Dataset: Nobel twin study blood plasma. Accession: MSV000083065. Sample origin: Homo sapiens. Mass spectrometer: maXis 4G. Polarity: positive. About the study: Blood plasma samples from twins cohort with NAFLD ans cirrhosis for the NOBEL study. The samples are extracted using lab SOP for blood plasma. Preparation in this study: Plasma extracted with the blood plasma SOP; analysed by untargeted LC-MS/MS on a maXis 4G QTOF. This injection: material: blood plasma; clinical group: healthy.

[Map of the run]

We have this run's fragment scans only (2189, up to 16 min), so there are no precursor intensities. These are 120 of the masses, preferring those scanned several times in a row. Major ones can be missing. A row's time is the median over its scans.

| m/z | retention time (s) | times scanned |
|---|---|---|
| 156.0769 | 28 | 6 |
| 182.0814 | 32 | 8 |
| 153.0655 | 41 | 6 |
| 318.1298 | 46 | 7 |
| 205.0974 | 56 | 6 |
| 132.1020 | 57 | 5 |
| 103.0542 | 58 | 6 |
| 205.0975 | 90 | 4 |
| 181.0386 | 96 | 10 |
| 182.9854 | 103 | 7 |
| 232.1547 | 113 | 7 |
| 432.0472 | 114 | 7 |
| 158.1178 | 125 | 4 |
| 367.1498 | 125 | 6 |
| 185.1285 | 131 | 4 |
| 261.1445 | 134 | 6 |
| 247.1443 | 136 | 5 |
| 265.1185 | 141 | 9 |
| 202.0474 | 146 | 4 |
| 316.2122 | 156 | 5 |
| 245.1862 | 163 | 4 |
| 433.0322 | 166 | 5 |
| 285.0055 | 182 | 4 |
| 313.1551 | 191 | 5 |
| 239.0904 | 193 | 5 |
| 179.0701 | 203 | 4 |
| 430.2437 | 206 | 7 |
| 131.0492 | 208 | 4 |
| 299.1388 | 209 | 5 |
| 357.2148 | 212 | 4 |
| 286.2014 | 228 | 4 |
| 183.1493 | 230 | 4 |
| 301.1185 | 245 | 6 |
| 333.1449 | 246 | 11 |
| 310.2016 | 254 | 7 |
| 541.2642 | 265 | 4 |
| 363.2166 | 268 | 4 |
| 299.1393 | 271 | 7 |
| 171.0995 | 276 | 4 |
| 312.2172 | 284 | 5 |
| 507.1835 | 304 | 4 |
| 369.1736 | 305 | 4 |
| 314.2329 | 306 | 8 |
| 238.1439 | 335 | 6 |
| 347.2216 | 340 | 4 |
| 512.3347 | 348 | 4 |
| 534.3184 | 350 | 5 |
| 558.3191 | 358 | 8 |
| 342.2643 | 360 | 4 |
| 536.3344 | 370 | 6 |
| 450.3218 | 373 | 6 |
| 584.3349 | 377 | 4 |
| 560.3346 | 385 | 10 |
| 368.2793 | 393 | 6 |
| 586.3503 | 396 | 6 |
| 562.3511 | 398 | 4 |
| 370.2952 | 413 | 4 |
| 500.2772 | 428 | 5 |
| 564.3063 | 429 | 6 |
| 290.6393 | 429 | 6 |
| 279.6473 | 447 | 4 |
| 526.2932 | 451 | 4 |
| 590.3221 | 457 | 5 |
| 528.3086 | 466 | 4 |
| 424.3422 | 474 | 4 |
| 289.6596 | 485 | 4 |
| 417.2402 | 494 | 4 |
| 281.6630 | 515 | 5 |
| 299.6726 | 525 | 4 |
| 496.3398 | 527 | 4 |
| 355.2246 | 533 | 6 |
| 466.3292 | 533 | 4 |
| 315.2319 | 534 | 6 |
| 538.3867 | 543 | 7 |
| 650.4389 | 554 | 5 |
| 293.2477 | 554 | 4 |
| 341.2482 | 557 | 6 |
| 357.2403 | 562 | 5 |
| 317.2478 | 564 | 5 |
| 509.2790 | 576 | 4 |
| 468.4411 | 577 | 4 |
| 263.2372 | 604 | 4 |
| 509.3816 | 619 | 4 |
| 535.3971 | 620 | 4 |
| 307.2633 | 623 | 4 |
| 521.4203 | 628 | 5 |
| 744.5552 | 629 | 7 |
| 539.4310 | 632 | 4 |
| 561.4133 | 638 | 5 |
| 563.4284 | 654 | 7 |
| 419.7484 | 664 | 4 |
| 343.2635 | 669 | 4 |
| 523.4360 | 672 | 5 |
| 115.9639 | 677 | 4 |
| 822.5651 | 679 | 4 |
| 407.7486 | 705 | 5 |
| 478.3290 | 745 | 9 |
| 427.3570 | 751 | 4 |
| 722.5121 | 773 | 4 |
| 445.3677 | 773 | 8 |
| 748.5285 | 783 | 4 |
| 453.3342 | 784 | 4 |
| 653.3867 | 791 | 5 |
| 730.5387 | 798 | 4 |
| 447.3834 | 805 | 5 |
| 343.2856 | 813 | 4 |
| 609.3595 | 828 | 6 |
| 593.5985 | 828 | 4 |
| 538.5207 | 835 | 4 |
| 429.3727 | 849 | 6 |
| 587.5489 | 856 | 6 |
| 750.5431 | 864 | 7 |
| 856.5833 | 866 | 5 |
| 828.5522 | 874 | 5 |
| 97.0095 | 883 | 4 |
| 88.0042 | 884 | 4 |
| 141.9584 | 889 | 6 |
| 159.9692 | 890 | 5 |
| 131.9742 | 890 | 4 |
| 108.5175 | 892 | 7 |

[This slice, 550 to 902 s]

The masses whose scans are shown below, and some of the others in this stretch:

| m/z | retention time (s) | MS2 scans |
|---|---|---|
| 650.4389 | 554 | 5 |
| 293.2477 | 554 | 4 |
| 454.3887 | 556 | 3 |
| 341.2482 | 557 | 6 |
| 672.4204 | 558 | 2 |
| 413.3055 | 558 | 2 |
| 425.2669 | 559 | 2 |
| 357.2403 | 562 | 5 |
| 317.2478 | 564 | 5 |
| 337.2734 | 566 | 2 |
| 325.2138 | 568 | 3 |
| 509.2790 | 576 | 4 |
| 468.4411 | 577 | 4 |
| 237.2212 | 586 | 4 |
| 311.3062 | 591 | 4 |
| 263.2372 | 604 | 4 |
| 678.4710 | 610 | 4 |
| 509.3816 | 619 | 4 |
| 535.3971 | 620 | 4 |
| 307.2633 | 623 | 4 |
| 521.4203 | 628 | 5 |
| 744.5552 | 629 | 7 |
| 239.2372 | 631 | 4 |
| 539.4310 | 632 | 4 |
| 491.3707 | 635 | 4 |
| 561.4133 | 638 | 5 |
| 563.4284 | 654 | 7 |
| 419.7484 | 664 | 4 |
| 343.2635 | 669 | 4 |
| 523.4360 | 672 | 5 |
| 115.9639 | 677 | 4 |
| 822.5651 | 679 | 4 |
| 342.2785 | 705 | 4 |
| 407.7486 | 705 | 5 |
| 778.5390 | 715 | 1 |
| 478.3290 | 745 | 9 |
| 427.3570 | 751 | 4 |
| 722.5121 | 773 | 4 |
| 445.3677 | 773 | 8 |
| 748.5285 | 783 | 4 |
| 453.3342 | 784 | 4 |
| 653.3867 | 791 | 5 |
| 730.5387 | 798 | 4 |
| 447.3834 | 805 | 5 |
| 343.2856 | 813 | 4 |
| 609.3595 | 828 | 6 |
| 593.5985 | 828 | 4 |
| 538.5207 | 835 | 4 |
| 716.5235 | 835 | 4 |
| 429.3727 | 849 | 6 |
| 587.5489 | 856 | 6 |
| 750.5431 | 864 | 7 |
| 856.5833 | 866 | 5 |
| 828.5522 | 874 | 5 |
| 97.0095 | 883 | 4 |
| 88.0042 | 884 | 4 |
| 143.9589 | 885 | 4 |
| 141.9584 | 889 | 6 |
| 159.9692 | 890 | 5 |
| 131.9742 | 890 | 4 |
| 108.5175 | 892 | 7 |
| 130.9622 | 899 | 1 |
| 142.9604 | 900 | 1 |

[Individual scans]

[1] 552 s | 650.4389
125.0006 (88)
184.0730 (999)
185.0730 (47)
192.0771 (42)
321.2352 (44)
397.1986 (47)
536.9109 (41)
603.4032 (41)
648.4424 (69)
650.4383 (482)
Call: Probably PC 25:1;O, C33H64NO9P, as [M+H]+.
Fragment ions: 125.0006 = C2H6O4P+; 184.0730 = C5H15NO4P+; 397.1986 = C17H34O8P+; 603.4032 = C32H60O8P+ (loss of CH5NO); 650.4383 = C33H65NO9P+ precursor

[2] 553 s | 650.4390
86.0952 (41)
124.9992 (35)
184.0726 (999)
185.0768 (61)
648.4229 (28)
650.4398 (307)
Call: Tentatively the lipid PC 25:1;O (C33H64NO9P, [M+H]+).
Fragment ions: 184.0726 = C5H15NO4P+; 650.4398 = C33H65NO9P+ precursor

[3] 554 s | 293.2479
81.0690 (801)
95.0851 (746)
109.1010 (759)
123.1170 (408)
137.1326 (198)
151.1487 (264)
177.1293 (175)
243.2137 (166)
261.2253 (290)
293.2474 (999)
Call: Tentatively the lipid FA 18:3 methyl ester (C19H32O2, [M+H]+).
Fragment ions: 81.0690 = C6H9+; 95.0851 = C7H11+; 109.1010 = C8H13+; 123.1170 = C9H15+; 137.1326 = C10H17+; 151.1487 = C11H19+; 293.2474 = C19H33O2+ precursor

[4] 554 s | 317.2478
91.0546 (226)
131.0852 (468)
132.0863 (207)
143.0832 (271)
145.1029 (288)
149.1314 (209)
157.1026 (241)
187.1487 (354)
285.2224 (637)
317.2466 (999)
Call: Ion formula C21H33O2+; adduct and structure open.

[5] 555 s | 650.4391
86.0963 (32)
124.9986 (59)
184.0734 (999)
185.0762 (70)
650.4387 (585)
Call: Tentatively the lipid PC 25:1;O (C33H64NO9P, [M+H]+).
Fragment ions: 184.0734 = C5H15NO4P+; 650.4387 = C33H65NO9P+ precursor

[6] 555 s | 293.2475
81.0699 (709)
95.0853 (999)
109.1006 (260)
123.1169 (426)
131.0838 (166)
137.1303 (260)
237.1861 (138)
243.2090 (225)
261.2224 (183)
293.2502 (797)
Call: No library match. Tentative formulas, best first: C19H33O2+, score 0.60. The first would be C19H32O2 as [M+H]+. If C19H33O2+: assigned product ions: 123.1169 C9H15+, 109.1006 C8H13+, 95.0853 C7H11+, 81.0699 C6H9+.

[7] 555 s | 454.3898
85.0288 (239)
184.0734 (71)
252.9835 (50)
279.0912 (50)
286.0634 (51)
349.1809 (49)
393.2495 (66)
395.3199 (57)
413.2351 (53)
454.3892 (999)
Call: Ion formula C27H52NO4+; adduct and structure open. A better scan would help confirm this.

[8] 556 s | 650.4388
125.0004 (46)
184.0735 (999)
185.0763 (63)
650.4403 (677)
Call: Tentatively the lipid PC 25:1;O (C33H64NO9P, [M+H]+).
Fragment ions: 125.0004 = C2H6O4P+; 184.0735 = C5H15NO4P+; 650.4403 = C33H65NO9P+ precursor

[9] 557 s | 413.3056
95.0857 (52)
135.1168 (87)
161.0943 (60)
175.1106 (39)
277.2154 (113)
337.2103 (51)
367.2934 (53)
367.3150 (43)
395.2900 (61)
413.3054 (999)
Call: Ion C27H41O3+, likely [M+H]+ of C27H40O3; structure open.

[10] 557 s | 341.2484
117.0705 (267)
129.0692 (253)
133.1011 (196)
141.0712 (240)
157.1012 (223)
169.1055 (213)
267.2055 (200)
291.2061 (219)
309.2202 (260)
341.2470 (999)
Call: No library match. Formula: undetermined. By mass alone: 157.1012 C12H13+, 133.1011 C10H13+.

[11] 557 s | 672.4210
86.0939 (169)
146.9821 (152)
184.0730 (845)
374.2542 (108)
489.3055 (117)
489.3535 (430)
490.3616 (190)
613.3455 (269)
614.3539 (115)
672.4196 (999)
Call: Appears at about the same time as scan 1, and the two masses fit one molecule, C33H64NO9P, as [M+H]+ there and [M+Na]+ here. So this ion is probably C33H64NNaO9P+.
Fragment ions: 146.9821 = C2H5NaO4P+; 374.2542 = C19H36NO6+; 489.3535 = C28H50NaO5+; 490.3616 = C24H54NNaO5P+; 613.3455 = C30H55NaO9P+ (loss of C3H9N); 672.4196 = C33H64NNaO9P+ precursor

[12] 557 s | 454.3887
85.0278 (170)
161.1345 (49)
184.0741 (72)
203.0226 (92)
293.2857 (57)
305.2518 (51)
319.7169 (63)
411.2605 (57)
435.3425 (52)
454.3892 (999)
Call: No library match. Formula: undetermined. By mass alone: 85.0278 C4H5O2+.

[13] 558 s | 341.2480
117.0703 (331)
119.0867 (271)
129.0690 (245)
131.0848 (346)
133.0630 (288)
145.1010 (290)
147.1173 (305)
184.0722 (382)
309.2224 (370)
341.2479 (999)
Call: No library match. Formula: undetermined. Losses from the precursor: CH4O to 309.2224. By mass alone: 145.1010 C11H13+, 117.0703 C9H9+.

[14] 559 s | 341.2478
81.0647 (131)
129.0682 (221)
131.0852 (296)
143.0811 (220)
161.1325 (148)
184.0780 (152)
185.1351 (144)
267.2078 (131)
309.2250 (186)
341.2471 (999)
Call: Best ion formula, uncertain: C23H33O2+. Some main peaks are unassigned, so the spectrum may be mixed.

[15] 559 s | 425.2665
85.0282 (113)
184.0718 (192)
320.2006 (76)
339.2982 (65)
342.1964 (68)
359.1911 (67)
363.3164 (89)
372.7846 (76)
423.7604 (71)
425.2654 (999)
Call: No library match. Formula: undetermined. By mass alone: 85.0282 C4H5O2+.

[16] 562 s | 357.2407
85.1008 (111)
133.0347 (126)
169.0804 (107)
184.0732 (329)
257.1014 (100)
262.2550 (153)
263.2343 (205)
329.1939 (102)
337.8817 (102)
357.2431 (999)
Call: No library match. Formula: undetermined. By mass alone: 85.1008 C6H13+.

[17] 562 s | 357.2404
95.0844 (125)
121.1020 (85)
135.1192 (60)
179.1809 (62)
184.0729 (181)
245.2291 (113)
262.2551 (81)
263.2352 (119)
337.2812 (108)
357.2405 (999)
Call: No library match. Formula: undetermined.

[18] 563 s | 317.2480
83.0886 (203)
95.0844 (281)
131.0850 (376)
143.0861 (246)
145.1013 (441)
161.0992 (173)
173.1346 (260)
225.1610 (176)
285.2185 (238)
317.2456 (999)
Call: Best ion formula, uncertain: C21H33O2+.

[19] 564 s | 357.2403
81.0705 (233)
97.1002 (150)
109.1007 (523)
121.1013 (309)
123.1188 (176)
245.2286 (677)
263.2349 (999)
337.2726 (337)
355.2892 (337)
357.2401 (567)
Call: Best ion formula, uncertain: C21H34NaO3+. A better scan would help confirm this.

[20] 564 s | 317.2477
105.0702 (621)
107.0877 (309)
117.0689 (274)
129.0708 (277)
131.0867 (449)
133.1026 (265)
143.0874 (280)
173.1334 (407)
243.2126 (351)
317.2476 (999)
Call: Ion formula C21H33O2+; adduct and structure open.

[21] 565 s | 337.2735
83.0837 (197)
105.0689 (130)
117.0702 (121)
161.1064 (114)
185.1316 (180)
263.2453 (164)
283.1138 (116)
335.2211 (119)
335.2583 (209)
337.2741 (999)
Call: Ion formula C21H37O3+; adduct and structure open.

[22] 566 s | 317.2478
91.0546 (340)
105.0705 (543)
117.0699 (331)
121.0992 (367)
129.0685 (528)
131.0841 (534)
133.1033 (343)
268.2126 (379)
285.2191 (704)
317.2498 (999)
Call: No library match. Formula: undetermined. By mass alone: 117.0699 C9H9+, 91.0546 C7H7+.

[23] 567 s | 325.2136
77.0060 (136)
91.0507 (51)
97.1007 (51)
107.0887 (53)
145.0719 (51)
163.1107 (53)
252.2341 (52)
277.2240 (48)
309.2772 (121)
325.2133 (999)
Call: Ion formula C20H30NaO2+; adduct and structure open. This ion alone may not settle the call.

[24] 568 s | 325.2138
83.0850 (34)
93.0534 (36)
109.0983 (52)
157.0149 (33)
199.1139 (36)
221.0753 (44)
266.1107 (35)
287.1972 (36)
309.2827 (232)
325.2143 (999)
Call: Ion formula C20H30NaO2+; adduct and structure open. This ion alone may not settle the call.

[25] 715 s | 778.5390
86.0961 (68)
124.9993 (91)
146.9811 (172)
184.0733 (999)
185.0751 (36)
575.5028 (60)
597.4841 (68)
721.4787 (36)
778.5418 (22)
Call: Ion C44H77NO8P+, likely [M+H]+ of C44H76NO8P; structure open. Likely class: Glycerophospholipids.
Fragment ions: 86.0961 = C5H12N+; 124.9993 = C2H6O4P+; 184.0733 = C5H15NO4P+; 575.5028 = C37H67O4+; 597.4841 = C32H70O7P+; 778.5418 = C44H77NO8P+ precursor

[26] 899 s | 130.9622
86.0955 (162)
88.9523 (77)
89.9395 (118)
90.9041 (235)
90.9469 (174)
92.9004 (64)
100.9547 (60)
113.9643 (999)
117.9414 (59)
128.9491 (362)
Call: Reads as inorganic or metal-containing ion.

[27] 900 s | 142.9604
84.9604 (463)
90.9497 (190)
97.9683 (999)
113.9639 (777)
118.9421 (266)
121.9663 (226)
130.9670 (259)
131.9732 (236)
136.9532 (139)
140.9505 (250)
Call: Reads as inorganic or metal-containing ion.

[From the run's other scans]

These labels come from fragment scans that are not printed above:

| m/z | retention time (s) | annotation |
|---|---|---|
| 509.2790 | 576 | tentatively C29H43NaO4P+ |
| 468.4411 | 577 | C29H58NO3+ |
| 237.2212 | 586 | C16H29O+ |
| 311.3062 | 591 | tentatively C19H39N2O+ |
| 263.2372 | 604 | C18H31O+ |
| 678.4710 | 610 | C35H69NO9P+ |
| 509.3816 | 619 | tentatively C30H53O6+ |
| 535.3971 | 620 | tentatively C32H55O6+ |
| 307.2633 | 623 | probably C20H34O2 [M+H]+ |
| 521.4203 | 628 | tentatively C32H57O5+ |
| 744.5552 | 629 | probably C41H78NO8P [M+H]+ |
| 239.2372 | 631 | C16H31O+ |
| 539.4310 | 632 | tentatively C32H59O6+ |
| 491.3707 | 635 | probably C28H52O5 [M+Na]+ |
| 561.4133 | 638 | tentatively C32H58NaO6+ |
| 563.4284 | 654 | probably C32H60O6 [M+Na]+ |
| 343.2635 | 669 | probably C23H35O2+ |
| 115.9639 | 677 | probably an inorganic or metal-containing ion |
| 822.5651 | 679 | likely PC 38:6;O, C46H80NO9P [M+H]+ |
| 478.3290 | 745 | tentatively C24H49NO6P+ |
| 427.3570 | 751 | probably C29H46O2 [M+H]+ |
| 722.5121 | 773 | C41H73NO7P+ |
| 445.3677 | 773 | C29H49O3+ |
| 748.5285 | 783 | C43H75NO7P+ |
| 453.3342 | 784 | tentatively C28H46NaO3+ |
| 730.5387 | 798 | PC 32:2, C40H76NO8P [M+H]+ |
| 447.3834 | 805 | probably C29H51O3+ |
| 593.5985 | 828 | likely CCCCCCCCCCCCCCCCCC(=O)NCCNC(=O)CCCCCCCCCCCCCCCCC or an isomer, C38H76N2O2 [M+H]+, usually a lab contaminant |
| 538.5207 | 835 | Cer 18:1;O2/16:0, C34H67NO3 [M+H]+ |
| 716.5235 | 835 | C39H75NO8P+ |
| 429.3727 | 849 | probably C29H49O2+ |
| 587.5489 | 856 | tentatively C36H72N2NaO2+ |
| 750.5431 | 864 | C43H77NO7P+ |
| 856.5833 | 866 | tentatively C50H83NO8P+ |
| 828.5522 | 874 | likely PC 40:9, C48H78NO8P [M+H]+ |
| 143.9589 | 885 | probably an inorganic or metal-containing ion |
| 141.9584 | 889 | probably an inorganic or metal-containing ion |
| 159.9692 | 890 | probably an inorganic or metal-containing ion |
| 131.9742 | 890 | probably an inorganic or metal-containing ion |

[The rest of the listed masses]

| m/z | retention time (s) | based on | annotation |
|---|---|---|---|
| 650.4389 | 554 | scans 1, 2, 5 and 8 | likely PC 25:1;O, C33H64NO9P [M+H]+ |
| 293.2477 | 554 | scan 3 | tentatively FA 18:3 methyl ester, C19H32O2 [M+H]+ |
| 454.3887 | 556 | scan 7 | probably C27H52NO4+ |
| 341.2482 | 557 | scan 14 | tentatively C23H33O2+ (the spectrum may be mixed) |
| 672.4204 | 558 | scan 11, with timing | probably [M+Na]+ of the molecule that gives 650.4389 (likely PC 25:1;O) |
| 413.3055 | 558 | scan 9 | probably C27H40O3 [M+H]+ |
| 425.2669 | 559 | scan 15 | unknown |
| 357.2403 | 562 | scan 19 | tentatively C21H34NaO3+ |
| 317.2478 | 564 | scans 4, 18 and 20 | probably C21H33O2+ |
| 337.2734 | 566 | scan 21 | probably C21H37O3+ |
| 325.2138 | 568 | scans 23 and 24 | probably C20H30NaO2+ |
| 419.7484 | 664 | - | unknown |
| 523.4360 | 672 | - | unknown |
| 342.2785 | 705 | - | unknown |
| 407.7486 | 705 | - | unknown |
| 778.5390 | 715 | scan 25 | probably C44H76NO8P [M+H]+ |
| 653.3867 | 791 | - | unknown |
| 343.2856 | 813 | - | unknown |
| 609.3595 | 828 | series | likely a PEG-type polymer or detergent, one of a series with steps of C2H4O |
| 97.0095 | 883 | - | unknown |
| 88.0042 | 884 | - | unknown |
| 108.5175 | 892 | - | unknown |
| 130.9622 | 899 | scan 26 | probably an inorganic or metal-containing ion |
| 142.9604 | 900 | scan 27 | probably an inorganic or metal-containing ion |

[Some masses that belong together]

- At 554 s, 2 masses probably come from one molecule, likely PC 25:1;O (C33H64NO9P): 650.4389 [M+H]+ and 672.4204 [M+Na]+.